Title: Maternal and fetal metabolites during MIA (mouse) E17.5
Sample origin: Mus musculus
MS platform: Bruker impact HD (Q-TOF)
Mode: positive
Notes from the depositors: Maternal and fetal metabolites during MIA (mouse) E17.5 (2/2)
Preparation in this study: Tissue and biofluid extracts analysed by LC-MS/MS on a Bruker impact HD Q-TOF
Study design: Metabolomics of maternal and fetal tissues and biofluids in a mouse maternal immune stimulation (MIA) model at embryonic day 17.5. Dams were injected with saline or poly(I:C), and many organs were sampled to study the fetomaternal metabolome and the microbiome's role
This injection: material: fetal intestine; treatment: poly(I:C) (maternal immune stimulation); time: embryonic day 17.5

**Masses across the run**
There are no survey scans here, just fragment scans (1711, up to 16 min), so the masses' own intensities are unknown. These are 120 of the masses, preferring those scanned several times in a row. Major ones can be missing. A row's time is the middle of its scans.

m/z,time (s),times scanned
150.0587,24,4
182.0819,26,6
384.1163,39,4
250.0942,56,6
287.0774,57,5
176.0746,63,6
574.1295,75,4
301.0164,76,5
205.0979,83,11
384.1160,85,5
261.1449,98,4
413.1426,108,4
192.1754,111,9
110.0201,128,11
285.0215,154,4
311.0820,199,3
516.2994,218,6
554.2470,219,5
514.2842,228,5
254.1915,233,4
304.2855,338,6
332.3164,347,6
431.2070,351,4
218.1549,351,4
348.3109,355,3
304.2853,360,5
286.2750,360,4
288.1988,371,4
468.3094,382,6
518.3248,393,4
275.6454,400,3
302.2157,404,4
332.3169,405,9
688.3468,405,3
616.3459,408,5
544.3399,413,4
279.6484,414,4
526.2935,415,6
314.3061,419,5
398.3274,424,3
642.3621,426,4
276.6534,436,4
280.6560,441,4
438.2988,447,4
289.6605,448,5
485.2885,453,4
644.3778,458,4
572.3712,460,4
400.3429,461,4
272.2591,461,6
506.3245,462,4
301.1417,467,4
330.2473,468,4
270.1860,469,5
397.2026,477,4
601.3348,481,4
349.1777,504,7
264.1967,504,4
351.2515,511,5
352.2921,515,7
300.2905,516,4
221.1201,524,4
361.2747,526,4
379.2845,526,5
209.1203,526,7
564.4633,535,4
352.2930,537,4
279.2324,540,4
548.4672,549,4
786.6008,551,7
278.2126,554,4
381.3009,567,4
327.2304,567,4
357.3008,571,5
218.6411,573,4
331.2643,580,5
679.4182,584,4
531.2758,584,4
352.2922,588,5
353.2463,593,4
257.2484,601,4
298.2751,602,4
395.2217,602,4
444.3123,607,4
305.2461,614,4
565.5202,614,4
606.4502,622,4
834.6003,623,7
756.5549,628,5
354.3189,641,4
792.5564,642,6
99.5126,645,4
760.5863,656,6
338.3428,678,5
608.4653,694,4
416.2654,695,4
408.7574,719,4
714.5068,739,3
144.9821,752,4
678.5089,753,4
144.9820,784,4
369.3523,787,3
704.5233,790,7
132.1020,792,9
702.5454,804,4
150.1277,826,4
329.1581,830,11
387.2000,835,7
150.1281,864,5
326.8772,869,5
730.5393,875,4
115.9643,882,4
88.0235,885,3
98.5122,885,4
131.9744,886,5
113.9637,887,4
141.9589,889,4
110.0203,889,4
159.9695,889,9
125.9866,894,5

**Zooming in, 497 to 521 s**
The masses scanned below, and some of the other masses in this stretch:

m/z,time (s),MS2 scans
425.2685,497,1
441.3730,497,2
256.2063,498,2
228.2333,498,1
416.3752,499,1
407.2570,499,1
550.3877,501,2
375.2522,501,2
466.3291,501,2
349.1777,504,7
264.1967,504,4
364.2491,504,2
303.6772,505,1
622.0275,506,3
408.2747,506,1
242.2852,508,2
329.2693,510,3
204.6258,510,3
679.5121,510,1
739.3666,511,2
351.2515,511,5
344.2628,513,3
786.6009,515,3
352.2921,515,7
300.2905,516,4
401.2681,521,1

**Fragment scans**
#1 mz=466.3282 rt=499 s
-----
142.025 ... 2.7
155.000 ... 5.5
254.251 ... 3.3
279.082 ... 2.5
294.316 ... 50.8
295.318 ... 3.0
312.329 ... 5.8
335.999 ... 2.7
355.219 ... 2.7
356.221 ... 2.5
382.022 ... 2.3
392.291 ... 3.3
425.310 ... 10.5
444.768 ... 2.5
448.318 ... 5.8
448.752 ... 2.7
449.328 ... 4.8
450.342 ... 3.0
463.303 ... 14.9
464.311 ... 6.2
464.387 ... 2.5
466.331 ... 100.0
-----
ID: A weak lead: LPE O-18:1, C23H48NO6P, [M+H]+. A better scan would help confirm this. (p = 0.53).
Peak assignments:
- 294.316 = C20H40N+
- 356.221 = C15H35NO6P+
- 392.291 = C20H43NO4P+ (C3H6O2 lost)
- 448.318 = C23H47NO5P+ (H2O lost)
- 466.331 = C23H49NO6P+ (precursor)

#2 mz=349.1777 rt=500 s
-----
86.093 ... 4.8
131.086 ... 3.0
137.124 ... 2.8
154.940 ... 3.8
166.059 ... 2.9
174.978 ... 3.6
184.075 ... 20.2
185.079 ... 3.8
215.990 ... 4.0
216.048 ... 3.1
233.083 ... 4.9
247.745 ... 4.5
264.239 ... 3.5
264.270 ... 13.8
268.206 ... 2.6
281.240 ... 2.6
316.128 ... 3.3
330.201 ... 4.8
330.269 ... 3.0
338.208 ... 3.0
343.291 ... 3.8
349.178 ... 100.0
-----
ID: Small ions: 131.086 C10H11+.

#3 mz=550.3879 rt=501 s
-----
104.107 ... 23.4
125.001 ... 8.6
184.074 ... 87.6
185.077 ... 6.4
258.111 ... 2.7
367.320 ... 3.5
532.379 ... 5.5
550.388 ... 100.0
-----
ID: Fragments are those of a lysophosphatidylcholine. Mass fits LPC 20:1, C28H56NO7P, as [M+H]+.
Peak assignments:
- 104.107 = C5H14NO+
- 125.001 = C2H6O4P+
- 184.074 = C5H15NO4P+
- 367.320 = C23H43O3+
- 532.379 = C28H55NO6P+ (H2O lost)
- 550.388 = C28H57NO7P+ (precursor)

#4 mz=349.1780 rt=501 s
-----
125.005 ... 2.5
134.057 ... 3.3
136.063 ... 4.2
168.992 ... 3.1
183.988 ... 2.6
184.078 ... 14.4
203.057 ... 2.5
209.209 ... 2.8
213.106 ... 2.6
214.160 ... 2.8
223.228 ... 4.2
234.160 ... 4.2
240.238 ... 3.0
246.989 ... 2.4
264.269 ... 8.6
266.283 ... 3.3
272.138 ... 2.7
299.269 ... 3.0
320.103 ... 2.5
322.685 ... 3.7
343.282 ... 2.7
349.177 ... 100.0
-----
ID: Unassigned.

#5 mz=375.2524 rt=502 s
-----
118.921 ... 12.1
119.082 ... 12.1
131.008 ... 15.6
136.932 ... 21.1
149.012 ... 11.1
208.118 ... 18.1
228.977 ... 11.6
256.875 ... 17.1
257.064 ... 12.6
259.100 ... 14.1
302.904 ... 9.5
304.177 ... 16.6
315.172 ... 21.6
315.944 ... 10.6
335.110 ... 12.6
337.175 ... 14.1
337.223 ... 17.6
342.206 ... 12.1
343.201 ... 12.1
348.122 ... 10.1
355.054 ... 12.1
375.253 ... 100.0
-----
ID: Ion formula probably C21H36NaO4+. Another ion of the same compound would help confirm this. Much of the strong signal is not assigned to this ion.

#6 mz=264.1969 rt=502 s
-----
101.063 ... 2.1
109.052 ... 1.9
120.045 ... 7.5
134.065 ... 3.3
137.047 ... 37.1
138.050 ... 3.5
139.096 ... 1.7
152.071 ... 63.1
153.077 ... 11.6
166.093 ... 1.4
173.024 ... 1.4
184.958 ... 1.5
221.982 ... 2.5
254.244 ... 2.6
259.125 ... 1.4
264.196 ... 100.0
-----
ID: Ion formula probably C16H26NO2+. Possibly formed in the source. (p = 0.72).
Peak assignments:
- 120.045 = C7H6NO+
- 137.047 = C7H7NO2+•
- 152.071 = C8H10NO2+
- 264.196 = C16H26NO2+ (precursor)

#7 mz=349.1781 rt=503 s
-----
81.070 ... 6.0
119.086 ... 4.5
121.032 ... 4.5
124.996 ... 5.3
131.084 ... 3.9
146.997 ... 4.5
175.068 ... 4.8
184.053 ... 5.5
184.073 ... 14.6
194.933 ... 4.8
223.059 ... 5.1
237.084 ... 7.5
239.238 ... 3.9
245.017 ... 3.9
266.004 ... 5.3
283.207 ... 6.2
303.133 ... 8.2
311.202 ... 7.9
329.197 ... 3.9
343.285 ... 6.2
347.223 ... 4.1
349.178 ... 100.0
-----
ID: Small ions: 119.086 C9H11+, 81.070 C6H9+.

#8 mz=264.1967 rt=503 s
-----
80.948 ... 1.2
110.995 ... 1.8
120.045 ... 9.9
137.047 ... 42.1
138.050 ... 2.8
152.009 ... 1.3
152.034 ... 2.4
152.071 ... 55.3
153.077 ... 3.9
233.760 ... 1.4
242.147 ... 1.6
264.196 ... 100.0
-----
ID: Ion formula probably C16H26NO2+. Possibly formed in the source. (p = 0.75).
Peak assignments:
- 120.045 = C7H6NO+
- 137.047 = C7H7NO2+•
- 152.071 = C8H10NO2+
- 264.196 = C16H26NO2+ (precursor)

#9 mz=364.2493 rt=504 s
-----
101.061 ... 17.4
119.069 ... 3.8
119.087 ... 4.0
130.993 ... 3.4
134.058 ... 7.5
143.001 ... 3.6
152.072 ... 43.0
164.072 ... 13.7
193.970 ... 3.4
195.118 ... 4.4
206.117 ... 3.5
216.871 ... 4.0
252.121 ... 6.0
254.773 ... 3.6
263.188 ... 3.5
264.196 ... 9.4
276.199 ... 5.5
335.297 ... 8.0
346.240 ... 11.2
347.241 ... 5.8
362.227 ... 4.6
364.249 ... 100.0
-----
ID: The ion is C21H34NO4+. (p = 0.98).
Peak assignments:
- 101.061 = C5H9O2+
- 119.087 = C9H11+
- 152.072 = C8H10NO2+
- 164.072 = C9H10NO2+
- 195.118 = C15H15+
- 206.117 = C12H16NO2+
- 264.196 = C16H26NO2+
- 346.240 = C21H32NO3+ (H2O lost)
- 364.249 = C21H34NO4+ (precursor)

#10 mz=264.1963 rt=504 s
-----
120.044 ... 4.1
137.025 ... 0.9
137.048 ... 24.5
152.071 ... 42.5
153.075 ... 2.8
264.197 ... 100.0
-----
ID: Likely formula C16H25NO2 ([M+H]+, ion C16H26NO2+). (p = 0.99). Class: Benzene and substituted derivatives.
Peak assignments:
- 120.044 = C7H6NO+
- 137.048 = C7H7NO2+•
- 152.071 = C8H10NO2+
- 264.197 = C16H26NO2+ (precursor)

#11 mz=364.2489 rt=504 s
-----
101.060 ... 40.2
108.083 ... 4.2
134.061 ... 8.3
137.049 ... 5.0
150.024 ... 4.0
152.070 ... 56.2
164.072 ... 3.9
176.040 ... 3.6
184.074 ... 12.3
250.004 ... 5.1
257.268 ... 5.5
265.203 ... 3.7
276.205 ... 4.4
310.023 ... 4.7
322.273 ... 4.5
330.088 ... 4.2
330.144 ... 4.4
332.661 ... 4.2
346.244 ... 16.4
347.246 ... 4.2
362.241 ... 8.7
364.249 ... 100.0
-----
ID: Ion formula probably C21H34NO4+. (p = 0.86).
Peak assignments:
- 101.060 = C5H9O2+
- 134.061 = C8H8NO+
- 152.070 = C8H10NO2+
- 364.249 = C21H34NO4+ (precursor)

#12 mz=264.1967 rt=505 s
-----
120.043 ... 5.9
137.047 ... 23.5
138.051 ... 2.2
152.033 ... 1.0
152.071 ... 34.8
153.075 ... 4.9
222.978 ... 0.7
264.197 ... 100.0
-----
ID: Ion formula probably C16H26NO2+. Possibly formed in the source. (p = 0.76).
Peak assignments:
- 137.047 = C7H7NO2+•
- 152.071 = C8H10NO2+
- 264.197 = C16H26NO2+ (precursor)

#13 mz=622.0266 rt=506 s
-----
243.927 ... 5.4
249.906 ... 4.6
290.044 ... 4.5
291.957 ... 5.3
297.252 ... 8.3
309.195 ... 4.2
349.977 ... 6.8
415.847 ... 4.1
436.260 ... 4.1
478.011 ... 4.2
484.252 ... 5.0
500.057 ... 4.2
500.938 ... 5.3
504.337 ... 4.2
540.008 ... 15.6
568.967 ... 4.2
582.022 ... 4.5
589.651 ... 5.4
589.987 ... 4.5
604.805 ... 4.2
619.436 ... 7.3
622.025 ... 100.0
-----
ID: Unknown.

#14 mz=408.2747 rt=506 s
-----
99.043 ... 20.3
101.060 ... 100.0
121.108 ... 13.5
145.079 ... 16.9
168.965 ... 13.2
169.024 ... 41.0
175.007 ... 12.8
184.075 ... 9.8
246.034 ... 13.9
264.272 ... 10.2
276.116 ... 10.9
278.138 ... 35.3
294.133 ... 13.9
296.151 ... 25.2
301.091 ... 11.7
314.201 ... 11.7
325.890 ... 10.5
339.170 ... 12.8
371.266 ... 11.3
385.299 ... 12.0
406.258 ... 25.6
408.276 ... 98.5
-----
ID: Ion formula probably C23H38NO5+.

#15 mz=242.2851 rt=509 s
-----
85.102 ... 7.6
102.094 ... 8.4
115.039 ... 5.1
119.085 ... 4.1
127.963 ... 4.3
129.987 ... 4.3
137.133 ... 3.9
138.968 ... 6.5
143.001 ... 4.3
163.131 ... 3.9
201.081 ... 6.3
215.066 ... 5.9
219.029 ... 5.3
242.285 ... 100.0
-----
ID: Ion formula probably C16H36N+.

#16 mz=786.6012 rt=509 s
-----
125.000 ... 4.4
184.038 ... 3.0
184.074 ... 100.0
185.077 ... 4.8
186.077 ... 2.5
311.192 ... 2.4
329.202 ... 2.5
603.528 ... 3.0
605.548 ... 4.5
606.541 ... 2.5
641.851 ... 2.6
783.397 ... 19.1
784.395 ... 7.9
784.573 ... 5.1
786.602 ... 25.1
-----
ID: [M+H]+ of PC 36:2, C44H84NO8P (rule-based lipid annotation). Sum composition; the individual chains are not resolved.
Peak assignments:
- 125.000 = C2H6O4P+
- 184.074 = C5H15NO4P+
- 605.548 = C39H73O4+
- 786.602 = C44H85NO8P+ (precursor)

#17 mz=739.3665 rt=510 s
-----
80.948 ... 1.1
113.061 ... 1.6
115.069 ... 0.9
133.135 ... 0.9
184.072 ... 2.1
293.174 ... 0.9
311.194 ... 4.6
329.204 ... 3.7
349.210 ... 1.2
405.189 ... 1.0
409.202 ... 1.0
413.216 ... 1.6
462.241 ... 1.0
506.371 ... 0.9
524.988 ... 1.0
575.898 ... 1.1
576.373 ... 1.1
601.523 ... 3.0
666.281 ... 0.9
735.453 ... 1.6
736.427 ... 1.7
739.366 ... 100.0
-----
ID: Small ions: 133.135 C6H17N2O+, 113.061 C6H9O2+.

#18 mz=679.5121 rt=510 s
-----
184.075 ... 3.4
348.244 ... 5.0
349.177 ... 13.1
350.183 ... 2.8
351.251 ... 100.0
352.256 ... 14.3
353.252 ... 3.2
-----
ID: Probably MG 16:1, C19H36O4, as [2M+Na]+. Another ion of the same compound would help confirm this. (p = 0.73)

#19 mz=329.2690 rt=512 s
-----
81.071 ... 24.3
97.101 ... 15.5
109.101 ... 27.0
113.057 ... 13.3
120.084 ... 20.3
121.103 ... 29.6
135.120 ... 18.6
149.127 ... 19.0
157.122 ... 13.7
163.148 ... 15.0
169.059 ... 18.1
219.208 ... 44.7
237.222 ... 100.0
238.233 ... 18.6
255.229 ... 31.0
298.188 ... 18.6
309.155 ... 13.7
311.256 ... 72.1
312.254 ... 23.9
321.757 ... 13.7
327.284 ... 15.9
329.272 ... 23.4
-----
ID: Appears at about the same time as scan 18, and together they fit one molecule, C19H36O4, as [2M+Na]+ there and [M+H]+ here. Probably MG 16:1, C19H36O4, as [M+H]+. Much of the strong signal is not assigned to this ion.

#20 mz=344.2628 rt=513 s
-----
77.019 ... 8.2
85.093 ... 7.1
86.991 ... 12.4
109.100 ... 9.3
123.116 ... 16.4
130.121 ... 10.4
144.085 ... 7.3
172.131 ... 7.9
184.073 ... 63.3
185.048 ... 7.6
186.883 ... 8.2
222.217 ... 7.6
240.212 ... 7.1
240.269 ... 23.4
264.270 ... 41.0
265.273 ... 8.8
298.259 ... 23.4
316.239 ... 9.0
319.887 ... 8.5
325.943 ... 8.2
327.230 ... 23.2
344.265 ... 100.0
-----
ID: Mass differences fit CH2O2 to 298.259.

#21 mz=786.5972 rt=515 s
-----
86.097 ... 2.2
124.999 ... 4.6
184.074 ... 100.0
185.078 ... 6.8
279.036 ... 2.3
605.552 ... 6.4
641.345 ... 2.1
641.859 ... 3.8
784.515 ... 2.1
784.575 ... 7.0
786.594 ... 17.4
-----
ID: Ion formula probably C44H85NO8P+. (p = 0.88). Class: Glycerophospholipids.
Peak assignments:
- 184.074 = C5H15NO4P+
- 605.552 = C39H73O4+
- 786.594 = C44H85NO8P+ (precursor)

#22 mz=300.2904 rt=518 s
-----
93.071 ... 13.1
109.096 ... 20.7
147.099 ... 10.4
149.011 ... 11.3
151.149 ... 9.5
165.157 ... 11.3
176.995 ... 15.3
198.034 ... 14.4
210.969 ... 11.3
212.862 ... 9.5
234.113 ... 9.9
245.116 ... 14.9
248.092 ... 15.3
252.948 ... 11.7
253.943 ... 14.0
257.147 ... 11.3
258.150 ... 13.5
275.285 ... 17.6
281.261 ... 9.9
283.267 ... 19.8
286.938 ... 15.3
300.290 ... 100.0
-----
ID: Ion formula probably C18H38NO2+. Much of the strong signal is not assigned to this ion.

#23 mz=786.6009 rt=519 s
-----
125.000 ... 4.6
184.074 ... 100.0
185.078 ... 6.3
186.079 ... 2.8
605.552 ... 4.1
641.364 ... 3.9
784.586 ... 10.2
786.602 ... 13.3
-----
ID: Fragments are those of a phosphatidylcholine. Mass fits PC 36:2, C44H84NO8P, as [M+H]+. Sum composition; the individual chains are not resolved.
Peak assignments:
- 125.000 = C2H6O4P+
- 184.074 = C5H15NO4P+
- 605.552 = C39H73O4+
- 786.602 = C44H85NO8P+ (precursor)

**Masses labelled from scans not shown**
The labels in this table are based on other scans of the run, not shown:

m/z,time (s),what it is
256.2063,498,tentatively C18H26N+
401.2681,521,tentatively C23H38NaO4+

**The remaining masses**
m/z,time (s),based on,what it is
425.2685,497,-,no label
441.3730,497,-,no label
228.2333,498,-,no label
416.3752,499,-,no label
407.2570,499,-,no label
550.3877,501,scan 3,"LPC 20:1, C28H56NO7P [M+H]+"
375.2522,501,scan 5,tentatively C21H36NaO4+ (the spectrum may be mixed)
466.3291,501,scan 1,"tentatively LPE O-18:1, C23H48NO6P [M+H]+"
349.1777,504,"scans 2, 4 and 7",no label
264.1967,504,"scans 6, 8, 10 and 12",probably C16H25NO2 [M+H]+
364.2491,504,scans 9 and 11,C21H34NO4+
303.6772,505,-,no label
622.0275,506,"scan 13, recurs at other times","no label (perhaps background, or a peak's tail)"
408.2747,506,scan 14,tentatively C23H38NO5+
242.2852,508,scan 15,tentatively C16H36N+
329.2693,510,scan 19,"likely MG 16:1, C19H36O4 [M+H]+ (the spectrum may be mixed)"
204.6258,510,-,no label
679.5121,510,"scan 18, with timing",probably [2M+Na]+ of the molecule that gives 329.2693 (likely MG 16:1)
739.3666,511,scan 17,no label
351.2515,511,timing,probably [M+Na]+ of the molecule that gives 329.2693 (likely MG 16:1)
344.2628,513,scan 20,no label
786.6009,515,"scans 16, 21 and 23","PC 36:2, C44H84NO8P [M+H]+"
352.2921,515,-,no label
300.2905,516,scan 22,tentatively C18H38NO2+ (the spectrum may be mixed)

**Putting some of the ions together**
- At 510 s, 3 masses probably come from one molecule, likely MG 16:1 (C19H36O4): 329.2693 [M+H]+, 351.2515 [M+Na]+ and 679.5121 [2M+Na]+.